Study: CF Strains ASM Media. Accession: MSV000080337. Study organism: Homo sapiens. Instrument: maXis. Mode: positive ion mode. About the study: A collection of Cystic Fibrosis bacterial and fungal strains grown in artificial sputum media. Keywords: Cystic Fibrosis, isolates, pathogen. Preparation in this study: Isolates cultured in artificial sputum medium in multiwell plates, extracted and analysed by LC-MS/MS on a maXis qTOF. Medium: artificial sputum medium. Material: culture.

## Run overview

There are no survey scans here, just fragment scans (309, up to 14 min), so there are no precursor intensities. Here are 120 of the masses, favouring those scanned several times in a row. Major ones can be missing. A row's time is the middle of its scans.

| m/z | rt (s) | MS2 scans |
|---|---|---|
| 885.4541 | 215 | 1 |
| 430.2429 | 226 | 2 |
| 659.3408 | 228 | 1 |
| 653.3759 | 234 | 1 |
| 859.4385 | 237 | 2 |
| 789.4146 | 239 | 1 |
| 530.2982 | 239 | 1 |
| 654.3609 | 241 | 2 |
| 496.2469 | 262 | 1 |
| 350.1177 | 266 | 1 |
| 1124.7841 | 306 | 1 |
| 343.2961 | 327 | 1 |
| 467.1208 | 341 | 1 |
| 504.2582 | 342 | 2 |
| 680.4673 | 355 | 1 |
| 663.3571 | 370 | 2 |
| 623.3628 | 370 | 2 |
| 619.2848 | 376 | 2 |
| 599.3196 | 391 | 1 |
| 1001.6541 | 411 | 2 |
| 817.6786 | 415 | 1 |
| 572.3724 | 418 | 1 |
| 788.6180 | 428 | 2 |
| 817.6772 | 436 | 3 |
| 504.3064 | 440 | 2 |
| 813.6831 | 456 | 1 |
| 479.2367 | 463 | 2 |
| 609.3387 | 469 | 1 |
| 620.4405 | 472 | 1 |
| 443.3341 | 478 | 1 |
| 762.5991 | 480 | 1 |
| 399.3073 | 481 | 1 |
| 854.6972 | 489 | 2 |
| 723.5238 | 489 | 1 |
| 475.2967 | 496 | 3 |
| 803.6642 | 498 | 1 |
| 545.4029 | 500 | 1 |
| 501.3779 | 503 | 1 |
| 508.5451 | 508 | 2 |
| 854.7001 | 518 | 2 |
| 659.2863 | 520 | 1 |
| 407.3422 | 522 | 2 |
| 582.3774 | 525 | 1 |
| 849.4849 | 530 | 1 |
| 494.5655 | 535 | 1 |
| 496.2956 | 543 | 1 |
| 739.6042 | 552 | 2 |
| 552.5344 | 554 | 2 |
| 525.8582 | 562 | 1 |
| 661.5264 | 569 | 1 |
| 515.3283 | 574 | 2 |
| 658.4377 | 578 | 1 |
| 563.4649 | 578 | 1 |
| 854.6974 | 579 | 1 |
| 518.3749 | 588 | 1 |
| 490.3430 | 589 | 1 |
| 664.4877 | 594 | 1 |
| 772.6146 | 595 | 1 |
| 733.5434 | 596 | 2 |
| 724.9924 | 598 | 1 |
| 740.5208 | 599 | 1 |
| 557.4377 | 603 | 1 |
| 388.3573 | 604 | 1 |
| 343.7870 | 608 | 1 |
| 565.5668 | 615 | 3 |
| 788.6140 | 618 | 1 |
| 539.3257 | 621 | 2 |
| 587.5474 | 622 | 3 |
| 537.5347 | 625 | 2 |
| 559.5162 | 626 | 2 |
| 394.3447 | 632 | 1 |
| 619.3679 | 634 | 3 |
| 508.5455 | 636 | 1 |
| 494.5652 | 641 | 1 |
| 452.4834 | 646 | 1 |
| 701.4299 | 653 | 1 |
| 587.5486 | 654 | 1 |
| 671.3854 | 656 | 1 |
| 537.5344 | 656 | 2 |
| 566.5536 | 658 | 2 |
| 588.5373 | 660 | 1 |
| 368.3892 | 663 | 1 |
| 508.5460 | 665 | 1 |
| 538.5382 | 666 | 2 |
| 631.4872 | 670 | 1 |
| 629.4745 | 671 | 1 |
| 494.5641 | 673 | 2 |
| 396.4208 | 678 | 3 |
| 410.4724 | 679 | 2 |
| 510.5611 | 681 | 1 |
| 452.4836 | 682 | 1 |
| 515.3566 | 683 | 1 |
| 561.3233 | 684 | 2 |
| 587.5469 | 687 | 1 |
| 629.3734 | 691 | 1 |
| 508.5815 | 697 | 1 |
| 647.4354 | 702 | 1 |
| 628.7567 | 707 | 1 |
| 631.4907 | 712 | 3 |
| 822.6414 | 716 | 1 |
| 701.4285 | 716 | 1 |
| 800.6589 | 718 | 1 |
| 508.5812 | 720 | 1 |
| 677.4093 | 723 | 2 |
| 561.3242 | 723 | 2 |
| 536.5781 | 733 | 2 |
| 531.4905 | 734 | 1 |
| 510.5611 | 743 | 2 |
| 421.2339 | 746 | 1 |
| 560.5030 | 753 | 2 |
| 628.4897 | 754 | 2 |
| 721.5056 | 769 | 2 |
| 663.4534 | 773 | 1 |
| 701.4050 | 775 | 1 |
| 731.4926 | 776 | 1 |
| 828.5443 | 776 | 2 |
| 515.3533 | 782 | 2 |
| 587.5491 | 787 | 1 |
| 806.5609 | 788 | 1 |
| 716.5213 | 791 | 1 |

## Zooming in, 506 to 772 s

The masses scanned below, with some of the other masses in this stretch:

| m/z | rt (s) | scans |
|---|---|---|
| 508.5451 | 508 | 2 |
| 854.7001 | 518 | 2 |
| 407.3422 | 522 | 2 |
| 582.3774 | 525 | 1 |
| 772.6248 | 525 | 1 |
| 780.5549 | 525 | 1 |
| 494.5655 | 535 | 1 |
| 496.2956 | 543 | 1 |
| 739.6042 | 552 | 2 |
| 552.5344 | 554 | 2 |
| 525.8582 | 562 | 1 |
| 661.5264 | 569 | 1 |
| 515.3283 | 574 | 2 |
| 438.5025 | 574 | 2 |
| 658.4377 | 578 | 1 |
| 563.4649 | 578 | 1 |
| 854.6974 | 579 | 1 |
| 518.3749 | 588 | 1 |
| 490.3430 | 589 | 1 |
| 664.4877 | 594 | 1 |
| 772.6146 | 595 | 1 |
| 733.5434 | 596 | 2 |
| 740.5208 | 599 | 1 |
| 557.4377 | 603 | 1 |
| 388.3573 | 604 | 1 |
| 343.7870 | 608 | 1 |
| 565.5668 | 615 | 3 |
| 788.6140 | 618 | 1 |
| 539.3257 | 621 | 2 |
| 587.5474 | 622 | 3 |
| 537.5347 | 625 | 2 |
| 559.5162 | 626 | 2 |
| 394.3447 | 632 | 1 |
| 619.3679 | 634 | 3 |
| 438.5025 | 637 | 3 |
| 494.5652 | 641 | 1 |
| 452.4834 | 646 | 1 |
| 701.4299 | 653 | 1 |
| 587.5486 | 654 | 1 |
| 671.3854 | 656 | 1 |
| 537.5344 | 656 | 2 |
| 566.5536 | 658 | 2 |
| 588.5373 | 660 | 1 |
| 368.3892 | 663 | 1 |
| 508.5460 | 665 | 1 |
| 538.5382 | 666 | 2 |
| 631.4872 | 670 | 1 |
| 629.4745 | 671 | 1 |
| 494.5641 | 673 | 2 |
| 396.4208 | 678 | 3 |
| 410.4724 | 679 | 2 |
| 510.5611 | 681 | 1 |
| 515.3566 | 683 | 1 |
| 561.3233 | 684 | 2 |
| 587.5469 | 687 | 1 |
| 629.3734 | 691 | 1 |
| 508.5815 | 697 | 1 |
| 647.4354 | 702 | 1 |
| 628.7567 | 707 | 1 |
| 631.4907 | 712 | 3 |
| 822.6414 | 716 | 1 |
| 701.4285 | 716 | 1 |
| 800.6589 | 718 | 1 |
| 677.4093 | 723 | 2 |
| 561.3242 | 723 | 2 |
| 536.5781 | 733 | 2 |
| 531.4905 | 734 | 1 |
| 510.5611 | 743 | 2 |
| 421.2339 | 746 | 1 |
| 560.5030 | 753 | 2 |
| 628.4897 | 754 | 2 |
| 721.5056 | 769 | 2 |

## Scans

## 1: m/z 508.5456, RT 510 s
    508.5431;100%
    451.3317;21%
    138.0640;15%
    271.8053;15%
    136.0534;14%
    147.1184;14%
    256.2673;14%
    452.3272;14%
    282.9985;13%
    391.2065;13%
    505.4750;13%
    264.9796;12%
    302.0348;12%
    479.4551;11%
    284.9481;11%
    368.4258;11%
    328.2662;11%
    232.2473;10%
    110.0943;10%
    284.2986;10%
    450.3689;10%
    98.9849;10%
Ion formula probably C34H70NO+. A better scan would help confirm this. Some main peaks are unassigned, so the spectrum may be mixed.

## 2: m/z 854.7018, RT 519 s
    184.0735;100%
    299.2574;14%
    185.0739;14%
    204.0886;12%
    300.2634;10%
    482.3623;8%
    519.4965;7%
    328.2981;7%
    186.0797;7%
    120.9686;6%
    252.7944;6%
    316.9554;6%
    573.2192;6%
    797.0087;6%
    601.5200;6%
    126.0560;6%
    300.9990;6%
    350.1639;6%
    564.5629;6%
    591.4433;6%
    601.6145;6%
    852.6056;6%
Ion formula probably C50H97NO7P+.
Peak formulas, by exact mass: 601.5200 C39H69O4+; 591.4433 C32H64O7P+; 482.3623 C24H53NO6P+; 328.2981 C23H38N+; 299.2574 C18H35O3+; 184.0735 C5H15NO4P+; 126.0560 C6H8NO2+; 120.9686 C2H2O4P+

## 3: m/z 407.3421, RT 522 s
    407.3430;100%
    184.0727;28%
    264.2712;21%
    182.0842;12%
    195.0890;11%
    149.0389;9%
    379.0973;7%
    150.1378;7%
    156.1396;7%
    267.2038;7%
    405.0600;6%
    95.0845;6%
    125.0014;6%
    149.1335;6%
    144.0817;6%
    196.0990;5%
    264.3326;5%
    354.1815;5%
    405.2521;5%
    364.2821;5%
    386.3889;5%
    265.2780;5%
Small ions: 156.1396 C9H18NO+, 149.1335 C11H17+, 144.0817 C10H10N+.

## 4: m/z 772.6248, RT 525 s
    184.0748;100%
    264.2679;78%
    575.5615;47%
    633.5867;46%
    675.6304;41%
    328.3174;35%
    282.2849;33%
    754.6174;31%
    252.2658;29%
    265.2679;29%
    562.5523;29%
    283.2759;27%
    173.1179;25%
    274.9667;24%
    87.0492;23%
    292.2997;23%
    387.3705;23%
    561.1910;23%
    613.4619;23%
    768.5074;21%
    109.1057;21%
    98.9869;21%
Lipid: PC O-36:2 (C44H86NO7P, [M+H]+).
Peak formulas, by exact mass: 754.6174 C44H85NO6P+ (loss of H2O); 675.6304 C44H83O4+ (loss of H4NO3P); 633.5867 C41H77O4+; 613.4619 C35H66O6P+; 292.2997 C20H38N+; 264.2679 C18H34N+; 173.1179 C9H17O3+

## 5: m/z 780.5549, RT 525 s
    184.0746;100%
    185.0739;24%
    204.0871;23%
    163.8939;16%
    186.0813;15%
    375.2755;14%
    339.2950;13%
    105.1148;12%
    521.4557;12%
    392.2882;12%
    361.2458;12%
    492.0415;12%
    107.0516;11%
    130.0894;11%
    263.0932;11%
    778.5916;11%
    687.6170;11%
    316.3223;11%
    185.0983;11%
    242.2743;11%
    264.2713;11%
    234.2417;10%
Level 3: PC 36:5 | C44H78NO8P | [M+H]+.
Peak formulas, by exact mass: 521.4557 C33H61O4+; 316.3223 C19H42NO2+; 263.0932 C14H15O5+; 204.0871 C8H14NO5+

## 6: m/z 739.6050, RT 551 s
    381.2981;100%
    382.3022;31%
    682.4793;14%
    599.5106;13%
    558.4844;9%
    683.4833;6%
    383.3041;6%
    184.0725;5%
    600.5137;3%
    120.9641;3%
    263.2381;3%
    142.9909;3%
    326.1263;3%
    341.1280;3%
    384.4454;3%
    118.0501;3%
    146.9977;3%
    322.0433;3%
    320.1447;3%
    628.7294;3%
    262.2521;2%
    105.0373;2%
Composition C42H84NaO8+; not identified further. A better scan would help confirm this.

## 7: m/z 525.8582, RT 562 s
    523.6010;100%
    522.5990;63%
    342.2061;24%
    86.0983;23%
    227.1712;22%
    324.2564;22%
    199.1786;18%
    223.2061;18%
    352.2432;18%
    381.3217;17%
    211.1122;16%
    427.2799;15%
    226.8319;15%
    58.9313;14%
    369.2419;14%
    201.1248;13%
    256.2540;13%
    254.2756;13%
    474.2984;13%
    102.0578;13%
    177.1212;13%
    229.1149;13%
Not annotated.

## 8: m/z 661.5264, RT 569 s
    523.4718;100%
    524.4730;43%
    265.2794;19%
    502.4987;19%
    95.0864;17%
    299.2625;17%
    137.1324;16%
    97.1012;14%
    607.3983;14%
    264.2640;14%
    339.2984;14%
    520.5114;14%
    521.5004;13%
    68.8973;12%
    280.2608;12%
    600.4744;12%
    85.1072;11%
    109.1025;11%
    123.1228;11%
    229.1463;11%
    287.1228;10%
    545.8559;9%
Ion formula probably C36H74N2O6P+.

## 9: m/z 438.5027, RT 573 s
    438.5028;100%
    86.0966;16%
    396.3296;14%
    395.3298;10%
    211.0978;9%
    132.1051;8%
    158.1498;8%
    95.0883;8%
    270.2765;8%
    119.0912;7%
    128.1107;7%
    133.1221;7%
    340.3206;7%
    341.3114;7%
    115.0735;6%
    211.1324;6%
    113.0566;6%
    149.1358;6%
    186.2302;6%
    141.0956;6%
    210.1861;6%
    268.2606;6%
Ion formula probably C30H64N+. A better scan would help confirm this.

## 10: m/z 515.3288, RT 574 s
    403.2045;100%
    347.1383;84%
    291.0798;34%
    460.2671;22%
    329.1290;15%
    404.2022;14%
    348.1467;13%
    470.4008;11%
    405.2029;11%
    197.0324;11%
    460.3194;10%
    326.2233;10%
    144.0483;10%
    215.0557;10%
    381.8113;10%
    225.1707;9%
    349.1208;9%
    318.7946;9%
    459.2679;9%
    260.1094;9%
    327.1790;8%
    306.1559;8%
Ion C31H48O4P+, likely [M+H]+ of C31H47O4P; structure open. A better scan would help confirm this.
Structure candidates for C31H47O4P [M+H]+, most likely first: CC(=O)CP(=O)(Oc1ccc(C(C)(C)C)cc1C(C)(C)C)Oc1ccc(C(C)(C)C)cc1C(C)(C)C (in silico) 5%; CC(C)(C)c1cc2c(c(C(C)(C)C)c1)OP(=O)(O)Oc1c(cc(C(C)(C)C)cc1C(C)(C)C)CCC2 5%; not listed 90%
Peak formulas, by exact mass: 459.2679 C27H40O4P+ (loss of C4H8); 403.2045 C23H32O4P+; 347.1383 C19H24O4P+; 329.1290 C19H22O3P+; 291.0798 C15H16O4P+

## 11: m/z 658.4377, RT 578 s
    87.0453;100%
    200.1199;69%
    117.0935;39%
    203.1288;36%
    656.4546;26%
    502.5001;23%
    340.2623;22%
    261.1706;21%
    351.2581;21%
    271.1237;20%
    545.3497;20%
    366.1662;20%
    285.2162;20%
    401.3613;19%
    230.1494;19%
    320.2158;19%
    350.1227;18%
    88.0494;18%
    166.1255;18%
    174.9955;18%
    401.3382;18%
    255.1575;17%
Small ions: 87.0453 C4H7O2+.

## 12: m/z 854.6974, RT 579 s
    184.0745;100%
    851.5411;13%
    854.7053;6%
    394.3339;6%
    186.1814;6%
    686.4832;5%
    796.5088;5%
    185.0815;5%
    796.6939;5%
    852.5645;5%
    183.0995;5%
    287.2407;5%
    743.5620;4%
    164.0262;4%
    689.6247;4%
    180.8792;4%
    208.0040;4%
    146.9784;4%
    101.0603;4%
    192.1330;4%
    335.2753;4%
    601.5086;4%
Ion formula probably C50H97NO7P+.
Peak formulas, by exact mass: 854.7053 C50H97NO7P+ (precursor); 796.6939 C48H95NO5P+ (loss of C2H2O2); 394.3339 C24H44NO3+; 185.0815 C9H13O4+

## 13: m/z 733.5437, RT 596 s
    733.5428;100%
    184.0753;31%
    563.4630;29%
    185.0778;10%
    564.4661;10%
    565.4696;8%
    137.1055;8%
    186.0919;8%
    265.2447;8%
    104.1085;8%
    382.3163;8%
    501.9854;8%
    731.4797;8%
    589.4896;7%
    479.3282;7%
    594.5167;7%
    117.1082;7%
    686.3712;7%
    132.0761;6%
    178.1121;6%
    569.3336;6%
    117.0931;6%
Ion formula probably C39H78N2O8P+. A better scan would help confirm this.

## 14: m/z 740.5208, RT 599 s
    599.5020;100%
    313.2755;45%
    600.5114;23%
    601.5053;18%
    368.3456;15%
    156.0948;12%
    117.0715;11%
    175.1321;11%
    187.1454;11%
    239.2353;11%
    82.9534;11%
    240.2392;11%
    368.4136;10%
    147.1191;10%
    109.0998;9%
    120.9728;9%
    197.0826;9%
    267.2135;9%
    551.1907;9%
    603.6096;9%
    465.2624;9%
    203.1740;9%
Composition C41H75NO8P+; not identified further. Likely class: Glycerophospholipids.
Peak formulas, by exact mass: 600.5114 C35H71NO4P+; 599.5020 C39H67O4+; 465.2624 C22H42O8P+; 313.2755 C19H37O3+; 239.2353 C16H31O+; 175.1321 C9H19O3+

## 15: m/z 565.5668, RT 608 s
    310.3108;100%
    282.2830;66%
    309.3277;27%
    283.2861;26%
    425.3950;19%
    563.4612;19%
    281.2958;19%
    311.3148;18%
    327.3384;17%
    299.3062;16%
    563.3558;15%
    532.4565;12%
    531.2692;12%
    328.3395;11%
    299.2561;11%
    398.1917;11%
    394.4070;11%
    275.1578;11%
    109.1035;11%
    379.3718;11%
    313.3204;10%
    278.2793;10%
Ion formula probably C36H73N2O2+.

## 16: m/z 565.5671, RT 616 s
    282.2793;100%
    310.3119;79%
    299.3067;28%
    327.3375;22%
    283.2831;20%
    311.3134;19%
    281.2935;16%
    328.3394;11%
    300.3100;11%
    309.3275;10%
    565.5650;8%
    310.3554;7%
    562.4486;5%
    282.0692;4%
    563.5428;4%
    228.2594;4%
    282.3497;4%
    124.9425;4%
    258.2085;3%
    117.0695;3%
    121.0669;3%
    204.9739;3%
[M+H]+ of C36H72N2O2; probably N-[2-(hexadecanoylamino)ethyl]octadecanamide, CCCCCCCCCCCCCCCCCC(=O)NCCNC(=O)CCCCCCCCCCCCCCC or a near isomer.
Peak formulas, by exact mass: 565.5650 C36H73N2O2+ (precursor); 327.3375 C20H43N2O+; 310.3119 C20H40NO+; 309.3275 C20H41N2+; 299.3067 C18H39N2O+; 282.2793 C18H36NO+; 281.2935 C18H37N2+

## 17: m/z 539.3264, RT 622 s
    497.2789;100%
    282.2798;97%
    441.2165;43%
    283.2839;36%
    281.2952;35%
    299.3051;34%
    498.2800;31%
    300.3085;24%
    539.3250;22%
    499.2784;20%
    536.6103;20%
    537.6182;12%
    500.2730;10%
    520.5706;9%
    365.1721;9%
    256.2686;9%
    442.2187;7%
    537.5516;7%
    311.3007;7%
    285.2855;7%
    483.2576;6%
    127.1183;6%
Ion formula probably C31H49NaO4P+. This ion alone may not settle the call. Some main peaks are unassigned, so the spectrum may be mixed.

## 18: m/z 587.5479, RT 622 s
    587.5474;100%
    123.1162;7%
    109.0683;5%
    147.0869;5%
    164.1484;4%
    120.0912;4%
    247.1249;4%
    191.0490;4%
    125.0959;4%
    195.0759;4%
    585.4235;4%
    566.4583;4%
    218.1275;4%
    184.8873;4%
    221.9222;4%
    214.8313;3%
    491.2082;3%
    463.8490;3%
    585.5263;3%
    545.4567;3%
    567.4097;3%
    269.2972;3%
Composition C36H72N2NaO2+; not identified further. This ion alone may not settle the call.

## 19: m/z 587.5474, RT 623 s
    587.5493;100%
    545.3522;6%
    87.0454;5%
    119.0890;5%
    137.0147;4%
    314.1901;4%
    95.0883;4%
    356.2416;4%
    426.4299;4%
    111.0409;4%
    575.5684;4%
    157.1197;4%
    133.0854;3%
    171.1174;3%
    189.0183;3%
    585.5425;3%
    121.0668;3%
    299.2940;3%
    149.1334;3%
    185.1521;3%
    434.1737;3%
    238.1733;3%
Composition C36H72N2NaO2+; not identified further. This ion alone may not settle the call.

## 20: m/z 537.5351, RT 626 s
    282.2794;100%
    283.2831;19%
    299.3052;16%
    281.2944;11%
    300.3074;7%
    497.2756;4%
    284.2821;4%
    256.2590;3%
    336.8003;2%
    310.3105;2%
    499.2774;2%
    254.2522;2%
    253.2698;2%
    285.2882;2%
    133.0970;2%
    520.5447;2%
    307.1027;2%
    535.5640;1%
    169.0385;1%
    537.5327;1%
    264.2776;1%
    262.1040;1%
[M+H]+ of C34H68N2O2; a weak lead is N-[2-(hexadecanoylamino)ethyl]hexadecanamide, CCCCCCCCCCCCCCCC(=O)NCCNC(=O)CCCCCCCCCCCCCCC or something close to it.
Peak formulas, by exact mass: 537.5327 C34H69N2O2+ (precursor); 299.3052 C18H39N2O+; 282.2794 C18H36NO+; 281.2944 C18H37N2+

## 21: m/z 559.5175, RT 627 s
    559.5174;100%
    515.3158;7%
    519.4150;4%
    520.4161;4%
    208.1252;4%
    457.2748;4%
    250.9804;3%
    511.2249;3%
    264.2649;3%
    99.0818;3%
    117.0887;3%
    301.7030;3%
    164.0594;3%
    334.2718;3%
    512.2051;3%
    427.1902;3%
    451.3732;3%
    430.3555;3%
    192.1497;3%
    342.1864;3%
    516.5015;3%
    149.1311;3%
Elutes with scan 20, and together they fit one molecule, C34H68N2O2, as [M+H]+ there and [M+Na]+ here. So this ion is probably C34H68N2NaO2+.

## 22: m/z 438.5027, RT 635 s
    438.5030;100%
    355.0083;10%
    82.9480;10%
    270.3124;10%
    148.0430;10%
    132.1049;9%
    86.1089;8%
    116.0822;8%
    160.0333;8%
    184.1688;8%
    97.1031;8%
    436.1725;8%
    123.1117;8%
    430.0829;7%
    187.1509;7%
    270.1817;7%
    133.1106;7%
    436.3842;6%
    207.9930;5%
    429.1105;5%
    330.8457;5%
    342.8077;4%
Ion formula probably C30H64N+. A better scan would help confirm this.

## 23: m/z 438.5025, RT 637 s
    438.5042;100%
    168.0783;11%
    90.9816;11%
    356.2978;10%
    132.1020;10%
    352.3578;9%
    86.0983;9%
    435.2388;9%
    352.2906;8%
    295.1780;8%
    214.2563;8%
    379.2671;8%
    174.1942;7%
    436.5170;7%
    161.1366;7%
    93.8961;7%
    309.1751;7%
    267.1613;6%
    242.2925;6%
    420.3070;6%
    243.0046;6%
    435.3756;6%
Ion formula probably C30H64N+. A better scan would help confirm this.

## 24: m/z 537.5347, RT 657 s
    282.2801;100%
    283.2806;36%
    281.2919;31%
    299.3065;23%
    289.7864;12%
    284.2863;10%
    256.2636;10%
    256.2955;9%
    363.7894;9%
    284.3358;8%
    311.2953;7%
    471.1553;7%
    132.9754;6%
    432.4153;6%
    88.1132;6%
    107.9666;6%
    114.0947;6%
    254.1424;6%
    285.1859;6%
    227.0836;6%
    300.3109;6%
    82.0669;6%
Ion formula probably C34H69N2O2+.
Structure candidates for C34H68N2O2 [M+H]+, most likely first: N-[2-(hexadecanoylamino)ethyl]hexadecanamide, CCCCCCCCCCCCCCCC(=O)NCCNC(=O)CCCCCCCCCCCCCCC 20%; not listed 80%
Peak formulas, by exact mass: 311.2953 C20H39O2+; 299.3065 C18H39N2O+; 282.2801 C18H36NO+; 256.2636 C16H34NO+; 88.1132 C5H14N+

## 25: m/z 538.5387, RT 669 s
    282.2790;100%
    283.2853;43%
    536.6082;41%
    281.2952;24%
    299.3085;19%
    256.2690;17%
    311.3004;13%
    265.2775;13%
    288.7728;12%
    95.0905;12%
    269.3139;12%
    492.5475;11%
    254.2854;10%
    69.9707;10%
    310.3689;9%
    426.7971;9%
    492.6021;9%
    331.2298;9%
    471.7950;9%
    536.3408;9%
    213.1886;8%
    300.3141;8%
Ion formula probably C34H69N2O2+. What was isolated is the M+1 isotope of that ion.

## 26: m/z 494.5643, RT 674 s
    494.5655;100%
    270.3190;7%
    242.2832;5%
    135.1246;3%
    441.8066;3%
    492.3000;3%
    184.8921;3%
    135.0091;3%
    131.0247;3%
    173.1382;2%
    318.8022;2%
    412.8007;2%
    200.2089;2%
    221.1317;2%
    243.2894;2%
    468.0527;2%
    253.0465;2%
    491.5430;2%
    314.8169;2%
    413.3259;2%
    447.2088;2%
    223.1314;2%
Ion formula probably C34H72N+. A better scan would help confirm this.

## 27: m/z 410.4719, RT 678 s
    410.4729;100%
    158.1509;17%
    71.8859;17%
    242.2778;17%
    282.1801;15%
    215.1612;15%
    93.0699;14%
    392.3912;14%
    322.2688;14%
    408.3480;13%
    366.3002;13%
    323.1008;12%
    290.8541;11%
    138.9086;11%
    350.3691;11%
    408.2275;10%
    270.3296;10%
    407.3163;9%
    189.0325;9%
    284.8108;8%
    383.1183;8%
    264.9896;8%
Ion formula probably C28H60N+. A better scan would help confirm this. Some main peaks are unassigned, so the spectrum may be mixed.

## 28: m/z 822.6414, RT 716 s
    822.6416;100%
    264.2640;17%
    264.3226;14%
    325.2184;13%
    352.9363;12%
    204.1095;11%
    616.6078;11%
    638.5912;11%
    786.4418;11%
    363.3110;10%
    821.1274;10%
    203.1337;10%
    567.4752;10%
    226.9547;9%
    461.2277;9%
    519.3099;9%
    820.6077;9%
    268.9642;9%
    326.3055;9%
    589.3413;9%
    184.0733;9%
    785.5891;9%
Level 3: PC O-40:5 | C48H88NO7P | [M+H]+.
Peak formulas, by exact mass: 822.6416 C48H89NO7P+ (precursor); 326.3055 C20H40NO2+; 325.2184 C22H29O2+; 184.0733 C5H15NO4P+

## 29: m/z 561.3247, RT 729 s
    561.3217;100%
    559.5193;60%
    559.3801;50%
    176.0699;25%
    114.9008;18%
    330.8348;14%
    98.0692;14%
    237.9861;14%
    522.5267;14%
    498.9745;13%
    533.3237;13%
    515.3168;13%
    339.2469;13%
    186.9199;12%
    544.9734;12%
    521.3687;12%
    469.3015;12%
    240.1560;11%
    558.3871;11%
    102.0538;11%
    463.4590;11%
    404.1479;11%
Precursor loses CH2O2 to 515.3168. Small ions: 102.0538 C4H8NO2+.

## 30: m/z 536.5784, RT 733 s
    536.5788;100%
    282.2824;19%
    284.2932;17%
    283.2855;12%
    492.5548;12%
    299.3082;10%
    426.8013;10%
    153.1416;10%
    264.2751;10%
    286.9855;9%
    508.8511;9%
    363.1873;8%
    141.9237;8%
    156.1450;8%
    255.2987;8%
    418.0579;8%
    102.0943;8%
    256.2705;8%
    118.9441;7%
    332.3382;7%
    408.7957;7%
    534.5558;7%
Ion formula probably C36H74NO+. A better scan would help confirm this.

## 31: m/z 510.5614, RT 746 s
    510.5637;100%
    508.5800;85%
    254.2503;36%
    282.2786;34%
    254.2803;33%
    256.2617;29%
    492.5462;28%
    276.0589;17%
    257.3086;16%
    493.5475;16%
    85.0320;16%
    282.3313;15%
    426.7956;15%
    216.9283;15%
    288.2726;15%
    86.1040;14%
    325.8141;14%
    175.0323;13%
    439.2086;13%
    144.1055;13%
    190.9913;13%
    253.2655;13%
Ion formula probably C34H72NO+. Some main peaks are unassigned, so the spectrum may be mixed.

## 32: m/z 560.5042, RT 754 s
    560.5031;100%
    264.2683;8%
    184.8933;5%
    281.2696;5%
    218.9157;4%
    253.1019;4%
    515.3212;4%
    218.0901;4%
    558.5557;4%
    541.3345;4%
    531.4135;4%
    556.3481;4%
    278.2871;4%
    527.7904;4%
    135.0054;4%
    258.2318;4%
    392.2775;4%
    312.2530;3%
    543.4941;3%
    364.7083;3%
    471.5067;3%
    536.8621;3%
Composition C34H67NNaO3+; not identified further. This ion alone may not settle the call.

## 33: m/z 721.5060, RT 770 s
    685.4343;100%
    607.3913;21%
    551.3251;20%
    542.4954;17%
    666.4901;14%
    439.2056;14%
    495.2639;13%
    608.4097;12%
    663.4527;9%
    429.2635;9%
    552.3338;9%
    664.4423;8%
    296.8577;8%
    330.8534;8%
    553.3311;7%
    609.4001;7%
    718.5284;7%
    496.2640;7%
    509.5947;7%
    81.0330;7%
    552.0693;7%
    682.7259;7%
Ion formula probably C44H70N2O4P+. This ion alone may not settle the call.

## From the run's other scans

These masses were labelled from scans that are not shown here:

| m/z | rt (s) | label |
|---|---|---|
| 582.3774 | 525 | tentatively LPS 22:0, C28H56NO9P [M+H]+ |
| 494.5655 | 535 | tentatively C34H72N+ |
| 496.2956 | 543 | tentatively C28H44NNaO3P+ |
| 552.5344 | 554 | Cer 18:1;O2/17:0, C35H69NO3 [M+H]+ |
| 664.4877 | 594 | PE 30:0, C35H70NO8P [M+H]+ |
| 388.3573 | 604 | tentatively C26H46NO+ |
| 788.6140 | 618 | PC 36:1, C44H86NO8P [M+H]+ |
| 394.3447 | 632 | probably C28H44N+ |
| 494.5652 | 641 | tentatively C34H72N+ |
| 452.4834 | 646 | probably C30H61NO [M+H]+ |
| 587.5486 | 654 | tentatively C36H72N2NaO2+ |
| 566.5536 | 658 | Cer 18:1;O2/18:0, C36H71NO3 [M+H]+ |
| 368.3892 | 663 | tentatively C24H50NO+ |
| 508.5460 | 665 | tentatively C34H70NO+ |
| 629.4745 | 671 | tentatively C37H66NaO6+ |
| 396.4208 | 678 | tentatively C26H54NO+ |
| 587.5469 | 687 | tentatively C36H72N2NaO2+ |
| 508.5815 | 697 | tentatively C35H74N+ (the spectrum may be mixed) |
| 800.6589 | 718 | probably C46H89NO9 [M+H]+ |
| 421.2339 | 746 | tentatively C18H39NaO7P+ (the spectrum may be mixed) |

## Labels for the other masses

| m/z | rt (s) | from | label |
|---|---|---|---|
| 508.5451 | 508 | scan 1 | tentatively C34H70NO+ (the spectrum may be mixed) |
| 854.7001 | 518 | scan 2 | tentatively C50H97NO7P+ |
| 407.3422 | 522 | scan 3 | unassigned |
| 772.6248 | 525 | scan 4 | PC O-36:2, C44H86NO7P [M+H]+ |
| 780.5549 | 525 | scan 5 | PC 36:5, C44H78NO8P [M+H]+ |
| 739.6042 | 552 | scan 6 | probably C42H84NaO8+ |
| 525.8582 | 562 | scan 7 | unassigned |
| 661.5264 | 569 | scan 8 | tentatively C36H74N2O6P+ |
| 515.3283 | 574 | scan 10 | probably C31H47O4P [M+H]+ |
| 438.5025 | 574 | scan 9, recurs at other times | tentatively C30H64N+ (perhaps background, or a peak's tail) |
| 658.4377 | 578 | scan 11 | unassigned |
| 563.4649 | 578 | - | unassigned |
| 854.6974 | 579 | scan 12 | tentatively C50H97NO7P+ |
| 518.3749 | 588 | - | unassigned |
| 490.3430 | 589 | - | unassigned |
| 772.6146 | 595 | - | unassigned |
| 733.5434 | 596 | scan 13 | tentatively C39H78N2O8P+ |
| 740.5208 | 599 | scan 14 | C41H75NO8P+ |
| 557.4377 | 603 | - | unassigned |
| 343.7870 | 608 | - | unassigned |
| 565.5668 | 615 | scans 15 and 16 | likely N-[2-(hexadecanoylamino)ethyl]octadecanamide or an isomer, C36H72N2O2 [M+H]+, usually a lab contaminant |
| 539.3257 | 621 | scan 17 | tentatively C31H49NaO4P+ (the spectrum may be mixed) |
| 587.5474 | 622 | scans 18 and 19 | probably C36H72N2NaO2+ |
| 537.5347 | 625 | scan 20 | tentatively N-[2-(hexadecanoylamino)ethyl]hexadecanamide or an isomer, C34H68N2O2 [M+H]+, usually a lab contaminant |
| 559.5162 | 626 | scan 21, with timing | probably [M+Na]+ of the molecule that gives 537.5347 (tentatively N-[2-(hexadecanoylamino)ethyl]hexadecanamide or an isomer), usually a lab contaminant |
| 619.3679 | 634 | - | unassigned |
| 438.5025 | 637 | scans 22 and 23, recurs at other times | tentatively C30H64N+ (perhaps background, or a peak's tail) |
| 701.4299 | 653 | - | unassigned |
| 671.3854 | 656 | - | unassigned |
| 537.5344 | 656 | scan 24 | tentatively C34H69N2O2+ |
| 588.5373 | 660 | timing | probably [M+Na]+ of the molecule that gives 566.5536 (Cer 18:1;O2/18:0) |
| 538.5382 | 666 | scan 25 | perhaps an isotope peak of C34H69N2O2+ |
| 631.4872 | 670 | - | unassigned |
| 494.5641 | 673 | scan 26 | tentatively C34H72N+ |
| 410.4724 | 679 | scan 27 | tentatively C28H60N+ (the spectrum may be mixed) |
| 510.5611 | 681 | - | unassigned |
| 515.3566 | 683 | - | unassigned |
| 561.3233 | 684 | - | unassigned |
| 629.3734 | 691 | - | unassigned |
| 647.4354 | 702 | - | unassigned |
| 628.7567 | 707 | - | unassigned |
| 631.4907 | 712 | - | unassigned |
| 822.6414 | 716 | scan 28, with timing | PC O-40:5, C48H88NO7P [M+H]+, though it may just be [M+Na]+ of the molecule that gives 800.6589 (C46H89NO9) |
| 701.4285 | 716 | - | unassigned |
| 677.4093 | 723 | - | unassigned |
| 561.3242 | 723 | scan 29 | unassigned |
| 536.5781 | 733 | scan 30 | tentatively C36H74NO+ |
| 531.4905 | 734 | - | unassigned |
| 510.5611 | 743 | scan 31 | tentatively C34H72NO+ (the spectrum may be mixed) |
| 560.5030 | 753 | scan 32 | probably C34H67NNaO3+ |
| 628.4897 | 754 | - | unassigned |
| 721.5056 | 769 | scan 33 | tentatively C44H70N2O4P+ |

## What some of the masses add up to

- At 625 s, 2 masses probably come from one molecule, tentatively N-[2-(hexadecanoylamino)ethyl]hexadecanamide or an isomer (C34H68N2O2), usually a lab contaminant: 537.5347 [M+H]+ and 559.5162 [M+Na]+.
- At 658 s, 2 masses probably come from one molecule, Cer 18:1;O2/18:0 (C36H71NO3): 566.5536 [M+H]+ and 588.5373 [M+Na]+.